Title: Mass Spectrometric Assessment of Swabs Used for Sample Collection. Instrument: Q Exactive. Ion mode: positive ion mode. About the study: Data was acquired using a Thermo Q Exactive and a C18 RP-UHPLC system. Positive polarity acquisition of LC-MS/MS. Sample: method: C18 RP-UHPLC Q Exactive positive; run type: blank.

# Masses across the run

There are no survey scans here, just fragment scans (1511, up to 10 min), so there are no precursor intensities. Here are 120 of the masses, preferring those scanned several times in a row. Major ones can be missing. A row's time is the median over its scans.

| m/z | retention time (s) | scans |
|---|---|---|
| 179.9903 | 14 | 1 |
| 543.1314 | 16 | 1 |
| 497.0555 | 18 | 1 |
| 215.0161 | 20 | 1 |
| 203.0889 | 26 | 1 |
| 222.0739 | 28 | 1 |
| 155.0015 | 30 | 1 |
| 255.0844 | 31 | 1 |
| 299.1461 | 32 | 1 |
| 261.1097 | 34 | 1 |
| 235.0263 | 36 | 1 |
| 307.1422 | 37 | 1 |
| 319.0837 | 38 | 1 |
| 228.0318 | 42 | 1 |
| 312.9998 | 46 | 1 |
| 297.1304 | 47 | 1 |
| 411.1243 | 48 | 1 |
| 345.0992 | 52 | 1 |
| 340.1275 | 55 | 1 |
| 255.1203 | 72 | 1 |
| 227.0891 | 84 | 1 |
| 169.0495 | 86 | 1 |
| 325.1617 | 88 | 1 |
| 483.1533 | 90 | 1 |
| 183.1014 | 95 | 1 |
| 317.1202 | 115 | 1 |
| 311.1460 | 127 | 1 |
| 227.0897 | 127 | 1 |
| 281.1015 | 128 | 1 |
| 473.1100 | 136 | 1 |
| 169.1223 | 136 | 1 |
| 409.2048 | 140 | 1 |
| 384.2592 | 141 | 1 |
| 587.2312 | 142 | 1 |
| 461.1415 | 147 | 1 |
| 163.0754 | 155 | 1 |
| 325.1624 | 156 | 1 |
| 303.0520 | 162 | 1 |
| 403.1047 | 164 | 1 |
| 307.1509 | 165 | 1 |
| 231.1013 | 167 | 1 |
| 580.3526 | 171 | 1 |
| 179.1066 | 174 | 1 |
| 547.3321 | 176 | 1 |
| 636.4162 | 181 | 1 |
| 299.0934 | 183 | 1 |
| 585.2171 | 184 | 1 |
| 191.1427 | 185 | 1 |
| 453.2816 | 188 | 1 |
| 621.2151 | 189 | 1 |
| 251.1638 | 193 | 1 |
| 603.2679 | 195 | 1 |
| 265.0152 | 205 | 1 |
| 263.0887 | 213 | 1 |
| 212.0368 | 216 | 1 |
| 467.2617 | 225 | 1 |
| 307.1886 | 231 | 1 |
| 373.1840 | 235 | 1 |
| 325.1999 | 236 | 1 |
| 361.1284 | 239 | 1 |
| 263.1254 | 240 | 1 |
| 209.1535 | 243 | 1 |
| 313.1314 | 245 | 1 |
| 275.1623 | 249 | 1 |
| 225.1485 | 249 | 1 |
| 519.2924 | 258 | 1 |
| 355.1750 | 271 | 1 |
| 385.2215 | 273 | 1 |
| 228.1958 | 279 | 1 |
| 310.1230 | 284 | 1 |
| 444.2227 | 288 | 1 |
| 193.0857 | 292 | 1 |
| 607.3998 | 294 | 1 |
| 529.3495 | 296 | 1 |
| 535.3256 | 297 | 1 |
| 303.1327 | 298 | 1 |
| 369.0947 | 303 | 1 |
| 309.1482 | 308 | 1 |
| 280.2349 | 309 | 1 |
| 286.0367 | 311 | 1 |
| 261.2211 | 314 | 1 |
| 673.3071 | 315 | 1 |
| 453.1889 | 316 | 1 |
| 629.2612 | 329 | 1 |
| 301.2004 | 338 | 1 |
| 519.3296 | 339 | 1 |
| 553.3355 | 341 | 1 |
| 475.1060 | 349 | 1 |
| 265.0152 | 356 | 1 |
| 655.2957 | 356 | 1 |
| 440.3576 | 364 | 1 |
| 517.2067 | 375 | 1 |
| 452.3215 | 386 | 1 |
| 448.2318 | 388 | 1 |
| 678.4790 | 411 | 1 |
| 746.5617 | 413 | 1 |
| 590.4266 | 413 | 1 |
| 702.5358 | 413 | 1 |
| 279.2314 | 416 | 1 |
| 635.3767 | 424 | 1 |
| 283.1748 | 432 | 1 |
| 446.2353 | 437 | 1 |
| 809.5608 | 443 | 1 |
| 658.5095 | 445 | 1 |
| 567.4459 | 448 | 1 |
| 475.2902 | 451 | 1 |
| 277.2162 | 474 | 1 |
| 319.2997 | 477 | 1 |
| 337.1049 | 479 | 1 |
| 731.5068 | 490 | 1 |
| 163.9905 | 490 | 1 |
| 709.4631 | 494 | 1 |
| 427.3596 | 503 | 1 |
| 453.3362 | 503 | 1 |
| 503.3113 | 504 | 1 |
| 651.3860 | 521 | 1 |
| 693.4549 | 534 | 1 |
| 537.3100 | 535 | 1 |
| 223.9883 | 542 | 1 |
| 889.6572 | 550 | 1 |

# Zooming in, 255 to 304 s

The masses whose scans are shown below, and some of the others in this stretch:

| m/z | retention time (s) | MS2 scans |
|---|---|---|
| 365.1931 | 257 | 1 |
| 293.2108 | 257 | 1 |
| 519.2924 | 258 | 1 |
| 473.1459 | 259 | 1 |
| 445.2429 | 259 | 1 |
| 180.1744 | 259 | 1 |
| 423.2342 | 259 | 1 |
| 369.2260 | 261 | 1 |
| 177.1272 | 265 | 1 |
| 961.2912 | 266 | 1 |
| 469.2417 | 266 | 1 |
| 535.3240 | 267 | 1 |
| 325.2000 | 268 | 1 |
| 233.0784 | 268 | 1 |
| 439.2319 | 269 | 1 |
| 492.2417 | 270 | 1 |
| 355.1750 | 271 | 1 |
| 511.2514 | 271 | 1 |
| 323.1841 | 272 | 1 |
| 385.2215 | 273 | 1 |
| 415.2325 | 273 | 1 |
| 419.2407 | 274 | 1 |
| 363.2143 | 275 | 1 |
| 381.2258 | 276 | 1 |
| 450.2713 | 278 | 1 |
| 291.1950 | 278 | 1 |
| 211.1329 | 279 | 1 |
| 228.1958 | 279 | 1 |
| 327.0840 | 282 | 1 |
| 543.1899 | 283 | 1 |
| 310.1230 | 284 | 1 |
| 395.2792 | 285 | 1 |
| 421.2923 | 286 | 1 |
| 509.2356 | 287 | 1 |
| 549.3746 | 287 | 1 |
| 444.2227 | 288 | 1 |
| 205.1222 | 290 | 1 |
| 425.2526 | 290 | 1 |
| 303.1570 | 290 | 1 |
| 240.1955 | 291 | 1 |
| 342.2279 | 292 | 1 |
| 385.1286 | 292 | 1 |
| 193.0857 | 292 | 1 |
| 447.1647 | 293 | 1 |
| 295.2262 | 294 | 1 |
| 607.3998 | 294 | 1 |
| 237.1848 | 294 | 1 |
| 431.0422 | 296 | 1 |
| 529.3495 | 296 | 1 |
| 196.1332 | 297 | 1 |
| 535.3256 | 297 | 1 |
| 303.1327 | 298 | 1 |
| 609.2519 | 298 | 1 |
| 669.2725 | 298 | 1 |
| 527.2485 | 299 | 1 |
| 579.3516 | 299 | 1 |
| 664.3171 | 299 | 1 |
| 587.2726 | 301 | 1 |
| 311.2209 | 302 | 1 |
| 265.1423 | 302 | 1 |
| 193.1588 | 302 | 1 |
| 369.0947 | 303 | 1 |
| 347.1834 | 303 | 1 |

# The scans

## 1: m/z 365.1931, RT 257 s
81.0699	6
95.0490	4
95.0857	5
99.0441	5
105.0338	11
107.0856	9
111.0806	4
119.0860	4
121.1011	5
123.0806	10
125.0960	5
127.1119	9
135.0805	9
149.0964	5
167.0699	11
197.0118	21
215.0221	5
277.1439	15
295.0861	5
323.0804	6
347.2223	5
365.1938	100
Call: Best ion formula, uncertain: C18H30NaO6+. This scan alone may not settle the call. Confidence 0.81.
Fragment ions: 81.0699 = C6H9+ | 95.0490 = C6H7O+ | 95.0857 = C7H11+ | 99.0441 = C5H7O2+ | 105.0338 = C7H5O+ | 107.0856 = C8H11+ | 111.0806 = C7H11O+ | 119.0860 = C9H11+ | 121.1011 = C9H13+ | 123.0806 = C8H11O+ | 125.0960 = C8H13O+ | 127.1119 = C8H15O+ | 135.0805 = C9H11O+ | 149.0964 = C10H13O+ | 167.0699 = C9H11O3+ | 277.1439 = C16H21O4+ | 365.1938 = C18H30NaO6+ precursor

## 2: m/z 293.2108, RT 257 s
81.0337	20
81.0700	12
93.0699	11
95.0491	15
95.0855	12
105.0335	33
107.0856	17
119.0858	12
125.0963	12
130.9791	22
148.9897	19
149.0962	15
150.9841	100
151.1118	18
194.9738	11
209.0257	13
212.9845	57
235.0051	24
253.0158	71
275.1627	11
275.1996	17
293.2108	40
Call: Composition C18H29O3+; not identified further. This scan alone may not settle the call.

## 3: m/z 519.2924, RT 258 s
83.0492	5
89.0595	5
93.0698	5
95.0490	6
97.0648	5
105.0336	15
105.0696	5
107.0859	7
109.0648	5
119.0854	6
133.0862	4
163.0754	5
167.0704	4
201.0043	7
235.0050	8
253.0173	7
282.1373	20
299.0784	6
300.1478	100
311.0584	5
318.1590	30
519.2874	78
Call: Small ions: 119.0854 C9H11+, 109.0648 C7H9O+, 107.0859 C8H11+, 89.0595 C4H9O2+. No confident formula. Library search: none.

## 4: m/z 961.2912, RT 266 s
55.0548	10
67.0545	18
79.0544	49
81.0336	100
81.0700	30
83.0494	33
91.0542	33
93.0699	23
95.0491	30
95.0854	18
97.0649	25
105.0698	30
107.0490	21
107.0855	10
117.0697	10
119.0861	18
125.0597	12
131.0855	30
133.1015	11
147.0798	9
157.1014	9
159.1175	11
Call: Small ions: 159.1175 C12H15+, 157.1014 C12H13+, 133.1015 C10H13+, 131.0855 C10H11+, 125.0597 C7H9O2+, 119.0861 C9H11+, 117.0697 C9H9+, 107.0855 C8H11+, 105.0698 C8H9+, 97.0649 C6H9O+, 95.0854 C7H11+, 93.0699 C7H9+, 91.0542 C7H7+, 83.0494 C5H7O+, 81.0700 C6H9+, 81.0336 C5H5O+, 79.0544 C6H7+, 67.0545 C5H7+, 55.0548 C4H7+. Possible markers: 91.0542 (benzyl or tropylium). No confident formula. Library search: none.

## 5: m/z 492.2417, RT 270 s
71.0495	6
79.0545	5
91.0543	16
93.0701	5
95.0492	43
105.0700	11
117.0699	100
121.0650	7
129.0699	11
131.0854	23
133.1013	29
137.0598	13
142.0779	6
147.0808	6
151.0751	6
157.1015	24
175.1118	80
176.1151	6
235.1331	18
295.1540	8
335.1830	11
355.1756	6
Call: C22H38NO11+; most likely C22H34O11 as [M+NH4]+. No structure assigned. Confidence 0.88.
Fragment ions: 71.0495 = C4H7O+ | 79.0545 = C6H7+ | 91.0543 = C7H7+ | 93.0701 = C7H9+ | 95.0492 = C6H7O+ | 105.0700 = C8H9+ | 117.0699 = C9H9+ | 121.0650 = C8H9O+ | 129.0699 = C10H9+ | 131.0854 = C10H11+ | 133.1013 = C10H13+ | 137.0598 = C8H9O2+ | 147.0808 = C10H11O+ | 151.0751 = C9H11O2+ | 157.1015 = C12H13+ | 175.1118 = C12H15O+ | 235.1331 = C14H19O3+ | 295.1540 = C16H23O5+ | 355.1756 = C18H27O7+

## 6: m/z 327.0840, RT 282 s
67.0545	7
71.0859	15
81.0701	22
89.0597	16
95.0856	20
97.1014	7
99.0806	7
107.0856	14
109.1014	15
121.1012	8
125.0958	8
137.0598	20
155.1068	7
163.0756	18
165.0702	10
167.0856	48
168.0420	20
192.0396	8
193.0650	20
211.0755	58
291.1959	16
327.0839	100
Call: C16H16NaO6+; most likely C16H16O6 as [M+Na]+. No structure assigned. Confidence 0.75.
Fragment ions: 67.0545 = C5H7+ | 71.0859 = C5H11+ | 81.0701 = C6H9+ | 89.0597 = C4H9O2+ | 95.0856 = C7H11+ | 99.0806 = C6H11O+ | 107.0856 = C8H11+ | 109.1014 = C8H13+ | 121.1012 = C9H13+ | 125.0958 = C8H13O+ | 137.0598 = C8H9O2+ | 163.0756 = C10H11O2+ | 165.0702 = C13H9+ | 167.0856 = C13H11+ | 168.0420 = C8H8O4+• | 192.0396 = C8H9NaO4+• | 193.0650 = C14H9O+ | 211.0755 = C14H11O2+ | 327.0839 = C16H16NaO6+ precursor

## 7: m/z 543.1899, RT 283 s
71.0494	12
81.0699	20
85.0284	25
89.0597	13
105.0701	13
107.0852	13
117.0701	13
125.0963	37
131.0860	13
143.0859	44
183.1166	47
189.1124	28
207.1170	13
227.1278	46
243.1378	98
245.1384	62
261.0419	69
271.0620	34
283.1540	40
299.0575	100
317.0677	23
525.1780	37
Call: Precursor loses H2O to 525.1780. Small ions: 143.0859 C11H11+, 131.0860 C10H11+, 125.0963 C8H13O+, 117.0701 C9H9+, 107.0852 C8H11+, 105.0701 C8H9+, 89.0597 C4H9O2+, 85.0284 C4H5O2+, 81.0699 C6H9+, 71.0494 C4H7O+. Tentative formulas, best first: C34H27N2O5+ 0.12; C26H31N4O7S+ 0.09. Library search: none.

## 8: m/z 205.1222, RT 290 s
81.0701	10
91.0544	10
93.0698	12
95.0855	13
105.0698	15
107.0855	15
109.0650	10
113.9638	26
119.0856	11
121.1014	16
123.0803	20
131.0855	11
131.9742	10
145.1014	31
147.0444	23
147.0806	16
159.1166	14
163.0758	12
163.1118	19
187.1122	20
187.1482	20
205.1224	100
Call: Composition C13H17O2+; not identified further. Confidence 1.00.
Fragment ions: 81.0701 = C6H9+ | 91.0544 = C7H7+ | 93.0698 = C7H9+ | 95.0855 = C7H11+ | 105.0698 = C8H9+ | 107.0855 = C8H11+ | 109.0650 = C7H9O+ | 119.0856 = C9H11+ | 121.1014 = C9H13+ | 123.0803 = C8H11O+ | 131.0855 = C10H11+ | 145.1014 = C11H13+ | 147.0444 = C9H7O2+ | 147.0806 = C10H11O+ | 159.1166 = C12H15+ | 163.0758 = C10H11O2+ | 163.1118 = C11H15O+ | 187.1122 = C13H15O+ | 205.1224 = C13H17O2+ precursor

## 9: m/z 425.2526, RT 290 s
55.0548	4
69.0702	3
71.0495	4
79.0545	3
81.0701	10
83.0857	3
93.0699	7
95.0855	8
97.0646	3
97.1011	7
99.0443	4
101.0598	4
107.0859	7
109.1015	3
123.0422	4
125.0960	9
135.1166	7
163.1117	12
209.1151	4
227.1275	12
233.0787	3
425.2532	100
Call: C23H37O7+; most likely C23H36O7 as [M+H]+. No structure assigned. Confidence 0.73.
Fragment ions: 55.0548 = C4H7+ | 69.0702 = C5H9+ | 71.0495 = C4H7O+ | 79.0545 = C6H7+ | 81.0701 = C6H9+ | 83.0857 = C6H11+ | 93.0699 = C7H9+ | 95.0855 = C7H11+ | 97.0646 = C6H9O+ | 97.1011 = C7H13+ | 99.0443 = C5H7O2+ | 101.0598 = C5H9O2+ | 107.0859 = C8H11+ | 109.1015 = C8H13+ | 125.0960 = C8H13O+ | 135.1166 = C10H15+ | 163.1117 = C11H15O+ | 227.1275 = C12H19O4+ | 425.2532 = C23H37O7+ precursor

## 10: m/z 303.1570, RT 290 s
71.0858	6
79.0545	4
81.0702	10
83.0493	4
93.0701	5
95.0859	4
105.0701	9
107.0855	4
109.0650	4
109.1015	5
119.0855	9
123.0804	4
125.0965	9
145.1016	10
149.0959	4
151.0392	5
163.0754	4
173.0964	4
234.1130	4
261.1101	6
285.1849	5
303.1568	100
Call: Best ion formula, uncertain: C16H24NaO4+. Confidence 0.59.
Fragment ions: 71.0858 = C5H11+ | 79.0545 = C6H7+ | 81.0702 = C6H9+ | 83.0493 = C5H7O+ | 93.0701 = C7H9+ | 95.0859 = C7H11+ | 105.0701 = C8H9+ | 107.0855 = C8H11+ | 109.0650 = C7H9O+ | 109.1015 = C8H13+ | 119.0855 = C9H11+ | 123.0804 = C8H11O+ | 125.0965 = C8H13O+ | 145.1016 = C11H13+ | 149.0959 = C10H13O+ | 151.0392 = C8H7O3+ | 163.0754 = C10H11O2+ | 173.0964 = C12H13O+ | 261.1101 = C13H18NaO4+ | 303.1568 = C16H24NaO4+ precursor

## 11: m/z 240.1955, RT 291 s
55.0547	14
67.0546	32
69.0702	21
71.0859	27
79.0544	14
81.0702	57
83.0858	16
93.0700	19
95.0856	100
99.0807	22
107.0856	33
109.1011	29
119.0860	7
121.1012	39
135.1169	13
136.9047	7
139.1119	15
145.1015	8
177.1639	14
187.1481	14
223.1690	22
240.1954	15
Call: Composition C14H26NO2+; not identified further. Confidence 0.99.
Fragment ions: 55.0547 = C4H7+ | 67.0546 = C5H7+ | 69.0702 = C5H9+ | 71.0859 = C5H11+ | 79.0544 = C6H7+ | 81.0702 = C6H9+ | 83.0858 = C6H11+ | 93.0700 = C7H9+ | 95.0856 = C7H11+ | 99.0807 = C6H11O+ | 107.0856 = C8H11+ | 109.1011 = C8H13+ | 119.0860 = C9H11+ | 121.1012 = C9H13+ | 135.1169 = C10H15+ | 139.1119 = C9H15O+ | 145.1015 = C11H13+ | 177.1639 = C13H21+ | 187.1481 = C14H19+ | 223.1690 = C14H23O2+ | 240.1954 = C14H26NO2+ precursor

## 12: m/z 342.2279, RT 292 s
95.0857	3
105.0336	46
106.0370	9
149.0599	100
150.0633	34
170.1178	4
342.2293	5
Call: Composition C18H32NO5+; not identified further. This scan alone may not settle the call. Confidence 0.93.
Fragment ions: 105.0336 = C7H5O+ | 149.0599 = C9H9O2+ | 170.1178 = C9H16NO2+ | 342.2293 = C18H32NO5+ precursor

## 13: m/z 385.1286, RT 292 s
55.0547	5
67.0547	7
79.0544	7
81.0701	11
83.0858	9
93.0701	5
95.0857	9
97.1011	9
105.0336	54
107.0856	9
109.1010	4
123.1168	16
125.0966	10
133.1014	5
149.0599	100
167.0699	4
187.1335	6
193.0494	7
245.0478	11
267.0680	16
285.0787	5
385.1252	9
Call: Small ions: 133.1014 C10H13+, 125.0966 C8H13O+, 123.1168 C9H15+, 107.0856 C8H11+, 97.1011 C7H13+, 95.0857 C7H11+, 83.0858 C6H11+, 81.0701 C6H9+, 79.0544 C6H7+, 67.0547 C5H7+. No confident formula. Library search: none.

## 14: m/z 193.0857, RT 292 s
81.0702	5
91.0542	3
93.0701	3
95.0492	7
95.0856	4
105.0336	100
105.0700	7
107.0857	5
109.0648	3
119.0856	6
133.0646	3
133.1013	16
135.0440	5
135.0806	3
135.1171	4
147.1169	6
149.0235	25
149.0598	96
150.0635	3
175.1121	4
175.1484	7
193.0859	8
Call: Composition C11H13O3+; not identified further. Confidence 0.99.
Fragment ions: 81.0702 = C6H9+ | 95.0492 = C6H7O+ | 105.0336 = C7H5O+ | 105.0700 = C8H9+ | 107.0857 = C8H11+ | 119.0856 = C9H11+ | 135.0440 = C8H7O2+ | 149.0235 = C8H5O3+ | 149.0598 = C9H9O2+ | 193.0859 = C11H13O3+ precursor

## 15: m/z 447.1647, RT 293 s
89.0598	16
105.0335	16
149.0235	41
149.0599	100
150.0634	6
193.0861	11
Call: Best ion formula, uncertain: C23H27O9+. Confidence 0.90.
Fragment ions: 89.0598 = C4H9O2+ | 105.0335 = C7H5O+ | 149.0235 = C8H5O3+ | 149.0599 = C9H9O2+ | 193.0861 = C11H13O3+

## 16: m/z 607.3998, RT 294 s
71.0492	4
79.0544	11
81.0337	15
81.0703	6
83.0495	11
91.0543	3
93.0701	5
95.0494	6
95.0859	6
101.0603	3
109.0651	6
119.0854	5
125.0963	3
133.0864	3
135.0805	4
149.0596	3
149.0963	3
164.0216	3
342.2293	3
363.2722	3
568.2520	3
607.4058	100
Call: Small ions: 149.0963 C10H13O+, 135.0805 C9H11O+, 133.0864 C6H13O3+, 125.0963 C8H13O+, 119.0854 C9H11+, 109.0651 C7H9O+, 101.0603 C5H9O2+, 95.0859 C7H11+, 95.0494 C6H7O+, 93.0701 C7H9+, 91.0543 C7H7+, 83.0495 C5H7O+, 81.0703 C6H9+, 81.0337 C5H5O+, 79.0544 C6H7+, 71.0492 C4H7O+. Possible markers: 133.0864 (polyethylene glycol unit), 91.0543 (benzyl or tropylium). No confident formula. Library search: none.

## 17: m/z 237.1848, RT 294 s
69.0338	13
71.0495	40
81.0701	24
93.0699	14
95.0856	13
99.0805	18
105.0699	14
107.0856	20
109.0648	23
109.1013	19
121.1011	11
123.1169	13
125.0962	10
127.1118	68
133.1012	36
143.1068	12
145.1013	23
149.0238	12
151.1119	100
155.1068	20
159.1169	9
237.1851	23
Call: Composition C15H25O2+; not identified further. Confidence 1.00.
Fragment ions: 69.0338 = C4H5O+ | 71.0495 = C4H7O+ | 81.0701 = C6H9+ | 93.0699 = C7H9+ | 95.0856 = C7H11+ | 99.0805 = C6H11O+ | 105.0699 = C8H9+ | 107.0856 = C8H11+ | 109.0648 = C7H9O+ | 109.1013 = C8H13+ | 121.1011 = C9H13+ | 123.1169 = C9H15+ | 125.0962 = C8H13O+ | 127.1118 = C8H15O+ | 133.1012 = C10H13+ | 143.1068 = C8H15O2+ | 151.1119 = C10H15O+ | 155.1068 = C9H15O2+ | 159.1169 = C12H15+ | 237.1851 = C15H25O2+ precursor

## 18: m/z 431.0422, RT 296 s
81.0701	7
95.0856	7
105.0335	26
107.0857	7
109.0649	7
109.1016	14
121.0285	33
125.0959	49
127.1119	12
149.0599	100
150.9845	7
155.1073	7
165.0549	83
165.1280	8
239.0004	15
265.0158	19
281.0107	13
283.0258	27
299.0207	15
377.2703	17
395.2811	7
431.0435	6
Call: Tentative formulas, best first: C20H15O9S+ 0.83. If C20H15O9S+: fragment formulas: 299.0207 C12H11O7S+, 283.0258 C12H11O6S+, 281.0107 C12H9O6S+, 265.0158 C12H9O5S+, 239.0004 C10H7O5S+, 165.0549 C9H9O3+, 149.0599 C9H9O2+, 121.0285 C7H5O2+, 105.0335 C7H5O+. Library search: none.

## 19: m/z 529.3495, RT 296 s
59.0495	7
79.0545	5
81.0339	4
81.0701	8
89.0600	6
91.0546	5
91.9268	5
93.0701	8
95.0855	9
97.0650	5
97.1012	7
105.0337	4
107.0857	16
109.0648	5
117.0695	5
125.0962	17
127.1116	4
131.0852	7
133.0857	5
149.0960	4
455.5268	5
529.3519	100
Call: Small ions: 131.0852 C10H11+, 125.0962 C8H13O+, 117.0695 C9H9+, 109.0648 C7H9O+, 107.0857 C8H11+, 97.1012 C7H13+, 97.0650 C6H9O+, 95.0855 C7H11+, 93.0701 C7H9+, 91.0546 C7H7+, 89.0600 C4H9O2+, 81.0701 C6H9+, 81.0339 C5H5O+, 79.0545 C6H7+, 59.0495 C3H7O+. Possible markers: 91.0546 (benzyl or tropylium), 89.0600 (polyethylene glycol unit). No confident formula. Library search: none.

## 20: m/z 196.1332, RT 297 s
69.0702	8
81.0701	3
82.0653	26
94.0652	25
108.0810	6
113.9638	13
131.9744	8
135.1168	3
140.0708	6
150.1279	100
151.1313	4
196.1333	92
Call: Composition C11H18NO2+; not identified further. Confidence 0.99.
Fragment ions: 69.0702 = C5H9+ | 82.0653 = C5H8N+ | 94.0652 = C6H8N+ | 108.0810 = C7H10N+ | 140.0708 = C7H10NO2+ | 150.1279 = C10H16N+ | 196.1333 = C11H18NO2+ precursor

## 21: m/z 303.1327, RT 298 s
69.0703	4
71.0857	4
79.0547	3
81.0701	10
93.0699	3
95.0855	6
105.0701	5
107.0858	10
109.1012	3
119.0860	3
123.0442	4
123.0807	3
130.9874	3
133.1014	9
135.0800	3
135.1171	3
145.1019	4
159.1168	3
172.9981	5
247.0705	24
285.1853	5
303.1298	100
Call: Precursor loses C4H8 to 247.0705. Small ions: 159.1168 C12H15+, 145.1019 C11H13+, 135.1171 C10H15+, 133.1014 C10H13+, 123.0807 C8H11O+, 123.0442 C7H7O2+, 119.0860 C9H11+, 109.1012 C8H13+, 107.0858 C8H11+, 105.0701 C8H9+, 95.0855 C7H11+, 93.0699 C7H9+, 81.0701 C6H9+, 79.0547 C6H7+, 71.0857 C5H11+, 69.0703 C5H9+. Tentative formulas, best first: C16H19N2O4+ 0.16. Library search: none.

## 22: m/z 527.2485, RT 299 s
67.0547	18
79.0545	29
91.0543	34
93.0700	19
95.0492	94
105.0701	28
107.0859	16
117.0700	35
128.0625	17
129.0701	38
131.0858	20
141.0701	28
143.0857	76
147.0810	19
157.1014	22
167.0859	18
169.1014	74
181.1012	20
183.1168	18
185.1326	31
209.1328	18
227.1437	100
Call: Composition C26H39O11+; not identified further. Confidence 0.98.
Fragment ions: 67.0547 = C5H7+ | 79.0545 = C6H7+ | 91.0543 = C7H7+ | 93.0700 = C7H9+ | 95.0492 = C6H7O+ | 105.0701 = C8H9+ | 107.0859 = C8H11+ | 117.0700 = C9H9+ | 128.0625 = C10H8+• | 129.0701 = C10H9+ | 131.0858 = C10H11+ | 141.0701 = C11H9+ | 143.0857 = C11H11+ | 147.0810 = C10H11O+ | 157.1014 = C12H13+ | 167.0859 = C13H11+ | 169.1014 = C13H13+ | 181.1012 = C14H13+ | 183.1168 = C14H15+ | 185.1326 = C14H17+ | 209.1328 = C16H17+ | 227.1437 = C16H19O+

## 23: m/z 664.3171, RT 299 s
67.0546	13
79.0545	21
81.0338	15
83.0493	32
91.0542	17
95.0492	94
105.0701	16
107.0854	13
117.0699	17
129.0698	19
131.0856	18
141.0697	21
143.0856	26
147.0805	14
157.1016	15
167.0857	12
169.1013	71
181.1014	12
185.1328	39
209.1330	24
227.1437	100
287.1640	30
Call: C30H50NO15+; most likely C30H46O15 as [M+NH4]+. No structure assigned. Confidence 0.92.
Fragment ions: 67.0546 = C5H7+ | 79.0545 = C6H7+ | 81.0338 = C5H5O+ | 83.0493 = C5H7O+ | 91.0542 = C7H7+ | 95.0492 = C6H7O+ | 105.0701 = C8H9+ | 107.0854 = C8H11+ | 117.0699 = C9H9+ | 129.0698 = C10H9+ | 131.0856 = C10H11+ | 141.0697 = C11H9+ | 143.0856 = C11H11+ | 147.0805 = C10H11O+ | 157.1016 = C12H13+ | 167.0857 = C13H11+ | 169.1013 = C13H13+ | 181.1014 = C14H13+ | 185.1328 = C14H17+ | 209.1330 = C16H17+ | 227.1437 = C16H19O+ | 287.1640 = C18H23O3+

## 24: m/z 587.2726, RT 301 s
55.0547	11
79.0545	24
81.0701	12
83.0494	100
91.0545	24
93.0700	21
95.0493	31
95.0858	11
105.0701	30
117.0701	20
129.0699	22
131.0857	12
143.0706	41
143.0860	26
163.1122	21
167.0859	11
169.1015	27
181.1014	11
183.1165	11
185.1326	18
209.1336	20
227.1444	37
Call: Best ion formula, uncertain: C28H43O13+. Confidence 0.82.
Fragment ions: 55.0547 = C4H7+ | 79.0545 = C6H7+ | 81.0701 = C6H9+ | 83.0494 = C5H7O+ | 91.0545 = C7H7+ | 93.0700 = C7H9+ | 95.0493 = C6H7O+ | 95.0858 = C7H11+ | 105.0701 = C8H9+ | 117.0701 = C9H9+ | 129.0699 = C10H9+ | 131.0857 = C10H11+ | 143.0706 = C7H11O3+ | 143.0860 = C11H11+ | 163.1122 = C11H15O+ | 167.0859 = C13H11+ | 169.1015 = C13H13+ | 181.1014 = C14H13+ | 183.1165 = C14H15+ | 185.1326 = C14H17+ | 209.1336 = C16H17+

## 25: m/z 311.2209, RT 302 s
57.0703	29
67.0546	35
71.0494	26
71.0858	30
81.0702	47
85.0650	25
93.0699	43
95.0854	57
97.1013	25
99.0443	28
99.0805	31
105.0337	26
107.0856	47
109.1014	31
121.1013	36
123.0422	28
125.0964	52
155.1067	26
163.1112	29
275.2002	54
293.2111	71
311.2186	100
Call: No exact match. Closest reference: 8-hydroxy-8-(3-octyloxiran-2-yl)octanoic acid, CCCCCCCCC1OC1C(O)CCCCCCC(=O)O ([M+H-H2O]+ 297.2424), shifted by +13.9793 (+O -H2). (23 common, 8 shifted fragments) Ion formula C18H31O4+. The link is tentative.
Fragment ions: 57.0703 = C4H9+ | 67.0546 = C5H7+ | 71.0494 = C4H7O+ | 71.0858 = C5H11+ | 81.0702 = C6H9+ | 85.0650 = C5H9O+ | 93.0699 = C7H9+ | 95.0854 = C7H11+ | 97.1013 = C7H13+ | 99.0443 = C5H7O2+ | 99.0805 = C6H11O+ | 107.0856 = C8H11+ | 109.1014 = C8H13+ | 121.1013 = C9H13+ | 125.0964 = C8H13O+ | 155.1067 = C9H15O2+ | 163.1112 = C11H15O+ | 275.2002 = C18H27O2+ | 293.2111 = C18H29O3+ | 311.2186 = C18H31O4+ precursor

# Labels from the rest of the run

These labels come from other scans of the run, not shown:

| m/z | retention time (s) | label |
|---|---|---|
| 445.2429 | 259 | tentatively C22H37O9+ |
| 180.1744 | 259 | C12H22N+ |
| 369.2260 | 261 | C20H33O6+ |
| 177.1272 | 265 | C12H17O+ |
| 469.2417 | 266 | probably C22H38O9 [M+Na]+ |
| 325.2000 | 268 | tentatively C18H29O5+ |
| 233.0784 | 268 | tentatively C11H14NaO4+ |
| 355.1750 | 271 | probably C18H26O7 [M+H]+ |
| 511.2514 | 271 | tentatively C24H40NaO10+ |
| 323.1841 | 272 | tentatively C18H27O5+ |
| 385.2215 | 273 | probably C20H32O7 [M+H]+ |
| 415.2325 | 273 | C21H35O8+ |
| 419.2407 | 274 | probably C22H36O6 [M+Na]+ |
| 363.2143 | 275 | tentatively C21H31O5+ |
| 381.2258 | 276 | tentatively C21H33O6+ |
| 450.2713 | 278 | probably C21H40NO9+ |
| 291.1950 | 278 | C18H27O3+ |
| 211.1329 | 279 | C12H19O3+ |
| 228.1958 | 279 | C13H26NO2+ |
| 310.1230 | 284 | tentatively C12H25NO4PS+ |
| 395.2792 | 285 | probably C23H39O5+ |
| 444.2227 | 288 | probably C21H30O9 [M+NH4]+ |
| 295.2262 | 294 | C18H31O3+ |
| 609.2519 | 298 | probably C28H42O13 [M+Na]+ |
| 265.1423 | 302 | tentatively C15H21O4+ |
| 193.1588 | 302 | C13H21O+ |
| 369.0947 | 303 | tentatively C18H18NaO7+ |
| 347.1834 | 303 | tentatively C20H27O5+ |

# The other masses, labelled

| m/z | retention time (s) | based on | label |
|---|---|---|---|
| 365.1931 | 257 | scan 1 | tentatively C18H30NaO6+ |
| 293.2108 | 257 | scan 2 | probably C18H29O3+ |
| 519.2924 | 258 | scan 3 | unknown |
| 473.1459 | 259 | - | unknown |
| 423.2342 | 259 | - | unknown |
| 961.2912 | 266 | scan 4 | unknown |
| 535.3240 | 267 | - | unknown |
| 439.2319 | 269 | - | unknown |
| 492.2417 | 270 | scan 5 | probably C22H34O11 [M+NH4]+ |
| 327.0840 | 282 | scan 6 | probably C16H16O6 [M+Na]+ |
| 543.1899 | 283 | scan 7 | unknown |
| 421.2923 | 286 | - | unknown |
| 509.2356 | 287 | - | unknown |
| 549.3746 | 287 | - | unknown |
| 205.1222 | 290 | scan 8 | C13H17O2+ |
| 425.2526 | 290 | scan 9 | probably C23H36O7 [M+H]+ |
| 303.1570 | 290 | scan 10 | tentatively C16H24NaO4+ |
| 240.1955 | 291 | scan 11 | C14H26NO2+ |
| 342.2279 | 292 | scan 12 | probably C18H32NO5+ |
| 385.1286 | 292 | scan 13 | unknown |
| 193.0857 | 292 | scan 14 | C11H13O3+ |
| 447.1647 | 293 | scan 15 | tentatively C23H27O9+ |
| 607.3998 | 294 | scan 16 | unknown |
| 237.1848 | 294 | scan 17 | C15H25O2+ |
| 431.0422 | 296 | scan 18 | unknown |
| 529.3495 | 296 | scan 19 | unknown |
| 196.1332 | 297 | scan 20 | C11H18NO2+ |
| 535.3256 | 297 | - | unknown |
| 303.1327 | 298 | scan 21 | unknown |
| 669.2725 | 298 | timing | probably [M+Na]+ of the molecule that gives 664.3171 (C30H46O15) |
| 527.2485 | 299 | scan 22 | C26H39O11+ |
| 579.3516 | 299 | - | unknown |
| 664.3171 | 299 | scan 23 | probably C30H46O15 [M+NH4]+ |
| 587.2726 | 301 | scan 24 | tentatively C28H43O13+ |
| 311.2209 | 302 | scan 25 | C18H31O4+ |

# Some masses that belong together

- At 299 s, 2 masses probably come from one molecule, C30H46O15: 664.3171 [M+NH4]+ and 669.2725 [M+Na]+.